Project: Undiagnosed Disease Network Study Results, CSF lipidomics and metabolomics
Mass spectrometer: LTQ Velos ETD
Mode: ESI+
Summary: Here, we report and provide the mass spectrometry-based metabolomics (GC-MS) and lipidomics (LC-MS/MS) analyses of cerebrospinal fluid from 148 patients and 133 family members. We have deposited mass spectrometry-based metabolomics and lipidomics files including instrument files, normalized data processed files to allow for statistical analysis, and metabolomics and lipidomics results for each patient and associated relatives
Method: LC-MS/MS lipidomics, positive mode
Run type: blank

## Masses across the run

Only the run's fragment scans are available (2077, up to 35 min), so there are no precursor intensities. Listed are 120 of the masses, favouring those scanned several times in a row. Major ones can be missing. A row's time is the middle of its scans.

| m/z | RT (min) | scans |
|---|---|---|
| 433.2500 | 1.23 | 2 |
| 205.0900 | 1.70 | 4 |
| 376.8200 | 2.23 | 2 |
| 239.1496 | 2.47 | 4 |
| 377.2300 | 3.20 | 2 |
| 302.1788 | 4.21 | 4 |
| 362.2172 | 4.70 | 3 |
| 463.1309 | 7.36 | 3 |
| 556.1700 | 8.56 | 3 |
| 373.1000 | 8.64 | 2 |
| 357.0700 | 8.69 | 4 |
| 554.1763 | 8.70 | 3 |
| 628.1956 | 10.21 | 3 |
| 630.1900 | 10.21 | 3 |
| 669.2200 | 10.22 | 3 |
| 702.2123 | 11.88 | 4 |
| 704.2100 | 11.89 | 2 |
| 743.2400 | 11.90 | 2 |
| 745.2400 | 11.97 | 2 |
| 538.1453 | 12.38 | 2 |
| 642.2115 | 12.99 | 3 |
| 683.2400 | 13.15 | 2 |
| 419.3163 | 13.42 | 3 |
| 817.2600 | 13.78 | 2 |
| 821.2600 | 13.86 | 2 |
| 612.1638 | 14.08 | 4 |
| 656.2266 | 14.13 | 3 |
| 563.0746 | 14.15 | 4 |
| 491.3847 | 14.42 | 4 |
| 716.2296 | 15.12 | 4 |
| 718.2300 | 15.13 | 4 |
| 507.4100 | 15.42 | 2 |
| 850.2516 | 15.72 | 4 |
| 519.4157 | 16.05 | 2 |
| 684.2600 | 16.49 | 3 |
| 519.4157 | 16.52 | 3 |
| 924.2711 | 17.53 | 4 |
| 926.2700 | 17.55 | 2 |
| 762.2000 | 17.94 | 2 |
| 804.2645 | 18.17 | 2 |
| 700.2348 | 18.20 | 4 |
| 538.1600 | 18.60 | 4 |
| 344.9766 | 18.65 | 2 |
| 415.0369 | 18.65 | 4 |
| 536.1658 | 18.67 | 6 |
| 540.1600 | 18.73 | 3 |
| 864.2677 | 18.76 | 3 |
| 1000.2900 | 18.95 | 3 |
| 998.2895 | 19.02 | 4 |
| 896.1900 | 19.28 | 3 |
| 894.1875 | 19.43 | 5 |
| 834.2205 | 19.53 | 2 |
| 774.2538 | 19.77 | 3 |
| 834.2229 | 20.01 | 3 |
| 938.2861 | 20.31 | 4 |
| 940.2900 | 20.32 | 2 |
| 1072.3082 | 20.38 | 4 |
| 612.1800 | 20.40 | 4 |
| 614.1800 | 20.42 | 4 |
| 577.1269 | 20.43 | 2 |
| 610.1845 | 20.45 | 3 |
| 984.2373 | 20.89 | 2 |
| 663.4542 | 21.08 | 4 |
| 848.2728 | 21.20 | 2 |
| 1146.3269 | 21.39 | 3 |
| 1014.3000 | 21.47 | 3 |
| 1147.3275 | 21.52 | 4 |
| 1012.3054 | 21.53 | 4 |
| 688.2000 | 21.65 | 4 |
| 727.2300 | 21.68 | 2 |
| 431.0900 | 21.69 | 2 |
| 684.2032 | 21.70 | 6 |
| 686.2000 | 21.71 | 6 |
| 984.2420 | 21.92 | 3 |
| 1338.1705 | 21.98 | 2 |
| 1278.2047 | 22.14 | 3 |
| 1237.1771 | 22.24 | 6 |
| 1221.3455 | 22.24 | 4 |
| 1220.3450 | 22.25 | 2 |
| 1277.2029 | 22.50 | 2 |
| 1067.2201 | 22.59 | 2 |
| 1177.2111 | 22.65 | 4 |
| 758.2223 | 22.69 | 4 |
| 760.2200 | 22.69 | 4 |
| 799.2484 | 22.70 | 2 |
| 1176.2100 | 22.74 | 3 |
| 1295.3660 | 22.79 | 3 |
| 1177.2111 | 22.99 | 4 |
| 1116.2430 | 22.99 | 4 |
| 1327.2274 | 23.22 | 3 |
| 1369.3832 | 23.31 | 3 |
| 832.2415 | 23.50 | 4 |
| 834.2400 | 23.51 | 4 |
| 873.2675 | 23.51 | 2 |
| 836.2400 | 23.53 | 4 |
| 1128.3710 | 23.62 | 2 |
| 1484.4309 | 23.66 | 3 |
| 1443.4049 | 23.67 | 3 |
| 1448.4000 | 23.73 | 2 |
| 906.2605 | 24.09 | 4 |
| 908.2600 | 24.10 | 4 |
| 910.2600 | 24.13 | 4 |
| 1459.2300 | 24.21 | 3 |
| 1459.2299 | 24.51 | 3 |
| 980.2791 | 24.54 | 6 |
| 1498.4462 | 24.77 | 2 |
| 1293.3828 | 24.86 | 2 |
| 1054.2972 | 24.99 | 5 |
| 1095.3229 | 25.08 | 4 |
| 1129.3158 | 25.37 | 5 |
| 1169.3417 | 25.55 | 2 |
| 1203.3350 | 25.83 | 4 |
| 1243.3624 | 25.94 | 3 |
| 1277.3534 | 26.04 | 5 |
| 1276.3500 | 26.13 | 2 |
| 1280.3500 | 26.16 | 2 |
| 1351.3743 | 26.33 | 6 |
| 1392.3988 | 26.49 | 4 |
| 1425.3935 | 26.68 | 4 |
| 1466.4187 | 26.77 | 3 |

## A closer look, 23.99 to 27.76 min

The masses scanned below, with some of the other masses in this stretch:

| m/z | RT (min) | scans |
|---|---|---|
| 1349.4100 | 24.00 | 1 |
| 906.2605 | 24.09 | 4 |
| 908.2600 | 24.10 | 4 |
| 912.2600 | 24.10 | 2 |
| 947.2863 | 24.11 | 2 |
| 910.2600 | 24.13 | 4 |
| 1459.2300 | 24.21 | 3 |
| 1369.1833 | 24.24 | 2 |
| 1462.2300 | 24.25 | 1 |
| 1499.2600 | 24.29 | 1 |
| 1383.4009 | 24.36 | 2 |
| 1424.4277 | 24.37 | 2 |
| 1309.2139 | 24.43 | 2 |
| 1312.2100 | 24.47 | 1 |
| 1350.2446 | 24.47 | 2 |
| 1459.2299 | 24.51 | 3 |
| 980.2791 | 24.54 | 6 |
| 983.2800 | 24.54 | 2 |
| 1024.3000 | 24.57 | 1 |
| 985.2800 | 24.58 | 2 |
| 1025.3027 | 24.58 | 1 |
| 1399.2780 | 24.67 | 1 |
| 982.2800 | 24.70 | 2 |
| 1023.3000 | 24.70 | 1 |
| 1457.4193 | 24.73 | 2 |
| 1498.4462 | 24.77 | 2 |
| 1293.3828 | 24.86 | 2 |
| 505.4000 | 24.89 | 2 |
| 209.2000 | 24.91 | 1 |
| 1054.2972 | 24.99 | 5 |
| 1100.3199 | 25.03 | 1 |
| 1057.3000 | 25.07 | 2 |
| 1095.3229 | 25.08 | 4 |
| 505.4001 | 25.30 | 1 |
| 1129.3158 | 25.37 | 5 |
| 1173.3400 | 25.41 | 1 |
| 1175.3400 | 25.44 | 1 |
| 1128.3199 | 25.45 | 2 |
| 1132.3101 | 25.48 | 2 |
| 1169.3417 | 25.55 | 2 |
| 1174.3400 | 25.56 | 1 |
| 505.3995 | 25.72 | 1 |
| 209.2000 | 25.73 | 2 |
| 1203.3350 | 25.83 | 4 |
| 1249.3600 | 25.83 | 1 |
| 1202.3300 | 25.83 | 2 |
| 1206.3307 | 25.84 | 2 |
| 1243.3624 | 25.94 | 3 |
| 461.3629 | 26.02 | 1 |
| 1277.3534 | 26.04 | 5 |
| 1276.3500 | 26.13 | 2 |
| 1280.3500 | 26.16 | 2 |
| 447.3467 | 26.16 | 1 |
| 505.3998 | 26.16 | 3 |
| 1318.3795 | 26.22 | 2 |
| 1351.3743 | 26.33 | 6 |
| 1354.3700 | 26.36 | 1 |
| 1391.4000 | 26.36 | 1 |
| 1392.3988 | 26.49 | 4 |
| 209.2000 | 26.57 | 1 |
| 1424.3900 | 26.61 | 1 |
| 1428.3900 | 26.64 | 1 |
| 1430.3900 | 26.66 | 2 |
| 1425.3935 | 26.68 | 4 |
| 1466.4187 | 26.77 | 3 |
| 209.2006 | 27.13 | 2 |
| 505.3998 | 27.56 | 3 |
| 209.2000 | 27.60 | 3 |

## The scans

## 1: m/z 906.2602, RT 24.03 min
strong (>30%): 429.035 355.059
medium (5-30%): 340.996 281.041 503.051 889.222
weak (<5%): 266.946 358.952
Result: Likely siloxane background ion. This scan alone may not settle the call. Estimated probability 0.93.

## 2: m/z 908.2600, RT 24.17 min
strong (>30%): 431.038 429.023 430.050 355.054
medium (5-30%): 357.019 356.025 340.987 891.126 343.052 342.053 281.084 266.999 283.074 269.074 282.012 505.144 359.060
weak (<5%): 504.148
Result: Likely siloxane background ion. This scan alone may not settle the call. Estimated probability 0.93.

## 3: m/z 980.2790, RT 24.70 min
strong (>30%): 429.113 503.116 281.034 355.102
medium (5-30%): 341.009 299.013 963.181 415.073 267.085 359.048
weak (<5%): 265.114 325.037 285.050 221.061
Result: Likely siloxane background ion. This scan alone may not settle the call. Estimated probability 0.93.

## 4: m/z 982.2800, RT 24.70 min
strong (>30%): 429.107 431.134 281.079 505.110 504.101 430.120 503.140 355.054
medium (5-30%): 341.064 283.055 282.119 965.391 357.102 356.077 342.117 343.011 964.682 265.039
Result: Likely siloxane background ion. This scan alone may not settle the call. Estimated probability 0.93.

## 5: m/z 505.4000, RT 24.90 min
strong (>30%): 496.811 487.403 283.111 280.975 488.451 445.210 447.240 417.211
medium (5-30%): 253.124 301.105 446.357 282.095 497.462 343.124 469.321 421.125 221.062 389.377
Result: Best ion formula, uncertain: C30H53N2O4+. This scan alone may not settle the call. Some main peaks are unassigned, so the spectrum may be mixed.

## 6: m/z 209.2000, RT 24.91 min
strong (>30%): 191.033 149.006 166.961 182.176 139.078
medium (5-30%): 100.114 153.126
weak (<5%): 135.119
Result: Best ion formula, uncertain: C13H25N2+. This scan alone may not settle the call. Some main peaks are unassigned, so the spectrum may be mixed.

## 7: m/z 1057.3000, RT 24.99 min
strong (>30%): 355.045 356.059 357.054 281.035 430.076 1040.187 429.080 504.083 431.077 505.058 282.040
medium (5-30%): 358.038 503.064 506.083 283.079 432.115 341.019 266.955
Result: Likely siloxane background ion. This scan alone may not settle the call. Estimated probability 0.93.

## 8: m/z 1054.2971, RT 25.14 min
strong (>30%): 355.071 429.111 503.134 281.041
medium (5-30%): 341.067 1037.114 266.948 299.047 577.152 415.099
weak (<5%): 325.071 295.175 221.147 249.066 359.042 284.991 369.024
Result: Likely siloxane background ion. Estimated probability 0.95.

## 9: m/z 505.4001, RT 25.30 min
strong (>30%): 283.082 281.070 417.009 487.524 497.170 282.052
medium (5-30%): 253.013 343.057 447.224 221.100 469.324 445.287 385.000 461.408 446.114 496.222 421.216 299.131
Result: Best ion formula, uncertain: C30H53N2O4+. This scan alone may not settle the call. Some main peaks are unassigned, so the spectrum may be mixed.

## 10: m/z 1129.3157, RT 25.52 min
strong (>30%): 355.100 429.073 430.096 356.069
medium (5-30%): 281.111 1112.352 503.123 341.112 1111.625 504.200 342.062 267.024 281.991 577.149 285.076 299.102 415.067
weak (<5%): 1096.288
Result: Likely siloxane background ion. This scan alone may not settle the call. Estimated probability 0.93.

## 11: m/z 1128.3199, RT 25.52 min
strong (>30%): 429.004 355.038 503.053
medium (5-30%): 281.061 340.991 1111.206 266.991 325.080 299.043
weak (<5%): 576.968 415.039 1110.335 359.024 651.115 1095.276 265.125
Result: Likely siloxane background ion. This scan alone may not settle the call. Estimated probability 0.93.

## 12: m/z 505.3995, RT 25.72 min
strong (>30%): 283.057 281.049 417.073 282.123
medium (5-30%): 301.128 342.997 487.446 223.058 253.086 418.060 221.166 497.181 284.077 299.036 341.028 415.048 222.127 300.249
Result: Best ion formula, uncertain: C30H53N2O4+. This scan alone may not settle the call. Some main peaks are unassigned, so the spectrum may be mixed.

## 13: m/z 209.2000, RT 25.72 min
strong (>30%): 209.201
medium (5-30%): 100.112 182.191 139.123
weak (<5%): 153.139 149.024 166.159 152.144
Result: Likely formula C13H24N2 ([M+H]+, ion C13H25N2+). Estimated probability 0.82.
Annotated peaks: 209.201 precursor | 182.191 C12H24N+ | 166.159 C11H20N+ | 153.139 C9H17N2+ | 139.123 C8H15N2+ | 100.112 C6H14N+

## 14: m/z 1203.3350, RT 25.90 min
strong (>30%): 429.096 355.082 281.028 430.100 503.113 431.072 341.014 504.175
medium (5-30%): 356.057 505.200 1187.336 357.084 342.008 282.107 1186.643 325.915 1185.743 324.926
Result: Likely siloxane background ion. This scan alone may not settle the call. Estimated probability 0.93.

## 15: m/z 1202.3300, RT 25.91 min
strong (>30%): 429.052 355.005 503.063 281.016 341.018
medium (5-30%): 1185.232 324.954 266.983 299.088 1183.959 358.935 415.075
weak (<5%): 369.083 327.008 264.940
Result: Likely siloxane background ion. This scan alone may not settle the call. Estimated probability 0.92.

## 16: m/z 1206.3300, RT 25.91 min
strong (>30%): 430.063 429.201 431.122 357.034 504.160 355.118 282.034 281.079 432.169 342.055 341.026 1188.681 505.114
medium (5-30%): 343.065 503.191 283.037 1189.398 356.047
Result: Likely siloxane background ion. This scan alone may not settle the call. Estimated probability 0.93.

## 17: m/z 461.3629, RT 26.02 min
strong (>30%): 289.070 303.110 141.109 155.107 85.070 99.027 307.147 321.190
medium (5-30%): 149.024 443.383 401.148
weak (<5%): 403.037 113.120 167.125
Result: The ion is C29H49O4+. This scan alone may not settle the call. Some main peaks are unassigned, so the spectrum may be mixed.

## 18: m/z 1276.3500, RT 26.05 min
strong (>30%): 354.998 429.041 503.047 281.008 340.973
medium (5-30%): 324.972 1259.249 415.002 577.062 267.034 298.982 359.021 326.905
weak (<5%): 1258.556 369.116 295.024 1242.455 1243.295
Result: Likely siloxane background ion. This scan alone may not settle the call. Estimated probability 0.93.

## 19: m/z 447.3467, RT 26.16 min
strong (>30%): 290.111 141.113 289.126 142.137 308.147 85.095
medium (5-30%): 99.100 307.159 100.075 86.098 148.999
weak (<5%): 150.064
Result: Best ion formula, uncertain: C28H47O4+. This scan alone may not settle the call. Some main peaks are unassigned, so the spectrum may be mixed.

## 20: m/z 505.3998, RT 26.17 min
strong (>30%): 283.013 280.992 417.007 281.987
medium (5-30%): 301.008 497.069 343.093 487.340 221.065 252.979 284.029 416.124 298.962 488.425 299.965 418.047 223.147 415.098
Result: Best ion formula, uncertain: C30H53N2O4+. This scan alone may not settle the call. Some main peaks are unassigned, so the spectrum may be mixed.

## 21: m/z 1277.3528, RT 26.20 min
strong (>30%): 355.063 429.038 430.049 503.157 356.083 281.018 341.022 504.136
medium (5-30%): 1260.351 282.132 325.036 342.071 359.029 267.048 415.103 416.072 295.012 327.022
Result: Likely siloxane background ion. This scan alone may not settle the call. Estimated probability 0.93.

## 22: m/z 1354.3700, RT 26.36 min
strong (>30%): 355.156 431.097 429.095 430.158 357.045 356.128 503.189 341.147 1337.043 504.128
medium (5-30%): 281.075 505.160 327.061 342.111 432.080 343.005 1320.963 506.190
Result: Likely siloxane background ion. This scan alone may not settle the call. Estimated probability 0.93.

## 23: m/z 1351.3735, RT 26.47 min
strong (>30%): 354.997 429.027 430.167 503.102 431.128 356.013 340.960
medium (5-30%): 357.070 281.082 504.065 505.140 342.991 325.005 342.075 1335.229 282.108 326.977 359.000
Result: Likely siloxane background ion. This scan alone may not settle the call. Estimated probability 0.93.

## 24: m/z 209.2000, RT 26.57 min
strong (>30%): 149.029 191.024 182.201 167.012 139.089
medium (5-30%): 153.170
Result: Best ion formula, uncertain: C13H25N2+. This scan alone may not settle the call. Some main peaks are unassigned, so the spectrum may be mixed.

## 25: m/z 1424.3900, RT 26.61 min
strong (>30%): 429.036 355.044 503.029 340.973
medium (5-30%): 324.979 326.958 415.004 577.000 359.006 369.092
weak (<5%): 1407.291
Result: Likely siloxane background ion. This scan alone may not settle the call. Estimated probability 0.93.

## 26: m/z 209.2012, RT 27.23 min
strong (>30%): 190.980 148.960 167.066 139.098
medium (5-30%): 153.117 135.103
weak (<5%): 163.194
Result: Best ion formula, uncertain: C13H25N2+. This scan alone may not settle the call. Some main peaks are unassigned, so the spectrum may be mixed.

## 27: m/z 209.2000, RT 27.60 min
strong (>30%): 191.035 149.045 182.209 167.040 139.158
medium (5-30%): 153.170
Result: Best ion formula, uncertain: C13H25N2+. This scan alone may not settle the call. Some main peaks are unassigned, so the spectrum may be mixed.

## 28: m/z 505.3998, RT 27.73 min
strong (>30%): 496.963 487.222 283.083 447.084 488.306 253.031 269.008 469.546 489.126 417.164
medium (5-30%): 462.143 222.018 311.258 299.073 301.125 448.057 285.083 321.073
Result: Best ion formula, uncertain: C30H53N2O4+. This scan alone may not settle the call.

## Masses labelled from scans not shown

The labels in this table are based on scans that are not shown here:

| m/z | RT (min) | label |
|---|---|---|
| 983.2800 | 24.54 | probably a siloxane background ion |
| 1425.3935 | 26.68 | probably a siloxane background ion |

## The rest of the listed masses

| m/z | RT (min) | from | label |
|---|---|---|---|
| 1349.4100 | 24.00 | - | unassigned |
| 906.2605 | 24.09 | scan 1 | probably a siloxane background ion |
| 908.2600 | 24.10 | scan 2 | probably a siloxane background ion |
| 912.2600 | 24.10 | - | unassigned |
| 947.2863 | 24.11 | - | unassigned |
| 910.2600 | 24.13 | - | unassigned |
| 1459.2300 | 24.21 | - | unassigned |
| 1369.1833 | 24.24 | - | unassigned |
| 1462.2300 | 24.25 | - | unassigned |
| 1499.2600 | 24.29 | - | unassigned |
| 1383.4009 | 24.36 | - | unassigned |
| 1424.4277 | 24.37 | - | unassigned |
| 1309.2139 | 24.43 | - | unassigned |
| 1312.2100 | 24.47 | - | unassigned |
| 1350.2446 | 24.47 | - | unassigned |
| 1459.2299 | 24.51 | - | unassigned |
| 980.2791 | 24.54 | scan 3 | probably a siloxane background ion |
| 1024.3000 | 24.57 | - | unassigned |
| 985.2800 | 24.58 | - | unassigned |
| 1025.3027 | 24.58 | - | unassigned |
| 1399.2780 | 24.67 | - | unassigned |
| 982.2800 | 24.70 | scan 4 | probably a siloxane background ion |
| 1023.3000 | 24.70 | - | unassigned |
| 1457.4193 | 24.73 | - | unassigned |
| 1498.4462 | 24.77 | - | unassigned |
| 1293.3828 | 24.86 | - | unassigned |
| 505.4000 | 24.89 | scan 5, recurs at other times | tentatively C30H53N2O4+ (the spectrum may be mixed) (perhaps background, or a peak's tail) |
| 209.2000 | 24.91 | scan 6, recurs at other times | tentatively C13H25N2+ (the spectrum may be mixed) (perhaps background, or a peak's tail) |
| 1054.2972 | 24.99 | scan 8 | probably a siloxane background ion |
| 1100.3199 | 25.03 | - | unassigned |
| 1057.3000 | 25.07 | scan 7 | probably a siloxane background ion |
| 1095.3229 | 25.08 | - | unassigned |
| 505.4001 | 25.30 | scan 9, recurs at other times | tentatively C30H53N2O4+ (the spectrum may be mixed) (perhaps background, or a peak's tail) |
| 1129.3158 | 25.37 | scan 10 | probably a siloxane background ion |
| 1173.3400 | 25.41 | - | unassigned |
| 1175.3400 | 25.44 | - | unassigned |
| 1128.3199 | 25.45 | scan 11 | probably a siloxane background ion |
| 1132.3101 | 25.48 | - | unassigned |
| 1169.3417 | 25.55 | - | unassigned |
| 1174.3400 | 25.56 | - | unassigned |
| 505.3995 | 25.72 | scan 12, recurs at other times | tentatively C30H53N2O4+ (the spectrum may be mixed) (perhaps background, or a peak's tail) |
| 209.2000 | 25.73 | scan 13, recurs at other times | probably C13H24N2 [M+H]+ (perhaps background, or a peak's tail) |
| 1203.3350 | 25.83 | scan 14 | probably a siloxane background ion |
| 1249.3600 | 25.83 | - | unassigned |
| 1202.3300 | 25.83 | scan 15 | probably a siloxane background ion |
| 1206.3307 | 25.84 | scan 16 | probably a siloxane background ion |
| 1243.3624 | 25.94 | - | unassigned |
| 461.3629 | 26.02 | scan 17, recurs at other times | probably C29H49O4+ (the spectrum may be mixed) (perhaps background, or a peak's tail) |
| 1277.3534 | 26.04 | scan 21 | probably a siloxane background ion |
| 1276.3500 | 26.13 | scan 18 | probably a siloxane background ion |
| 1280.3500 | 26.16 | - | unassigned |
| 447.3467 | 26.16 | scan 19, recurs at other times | tentatively C28H47O4+ (the spectrum may be mixed) (perhaps background, or a peak's tail) |
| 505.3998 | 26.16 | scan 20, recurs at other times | tentatively C30H53N2O4+ (the spectrum may be mixed) (perhaps background, or a peak's tail) |
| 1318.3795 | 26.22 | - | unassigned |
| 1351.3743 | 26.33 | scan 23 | probably a siloxane background ion |
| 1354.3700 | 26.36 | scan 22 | probably a siloxane background ion |
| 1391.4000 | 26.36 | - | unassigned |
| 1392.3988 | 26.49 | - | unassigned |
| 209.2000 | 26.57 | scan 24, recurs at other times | tentatively C13H25N2+ (the spectrum may be mixed) (perhaps background, or a peak's tail) |
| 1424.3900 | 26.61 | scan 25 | probably a siloxane background ion |
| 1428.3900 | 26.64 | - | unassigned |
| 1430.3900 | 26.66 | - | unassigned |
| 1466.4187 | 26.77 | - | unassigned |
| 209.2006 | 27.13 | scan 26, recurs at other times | tentatively C13H25N2+ (the spectrum may be mixed) (perhaps background, or a peak's tail) |
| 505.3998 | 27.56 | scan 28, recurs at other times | tentatively C30H53N2O4+ (perhaps background, or a peak's tail) |
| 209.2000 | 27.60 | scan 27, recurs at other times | tentatively C13H25N2+ (the spectrum may be mixed) (perhaps background, or a peak's tail) |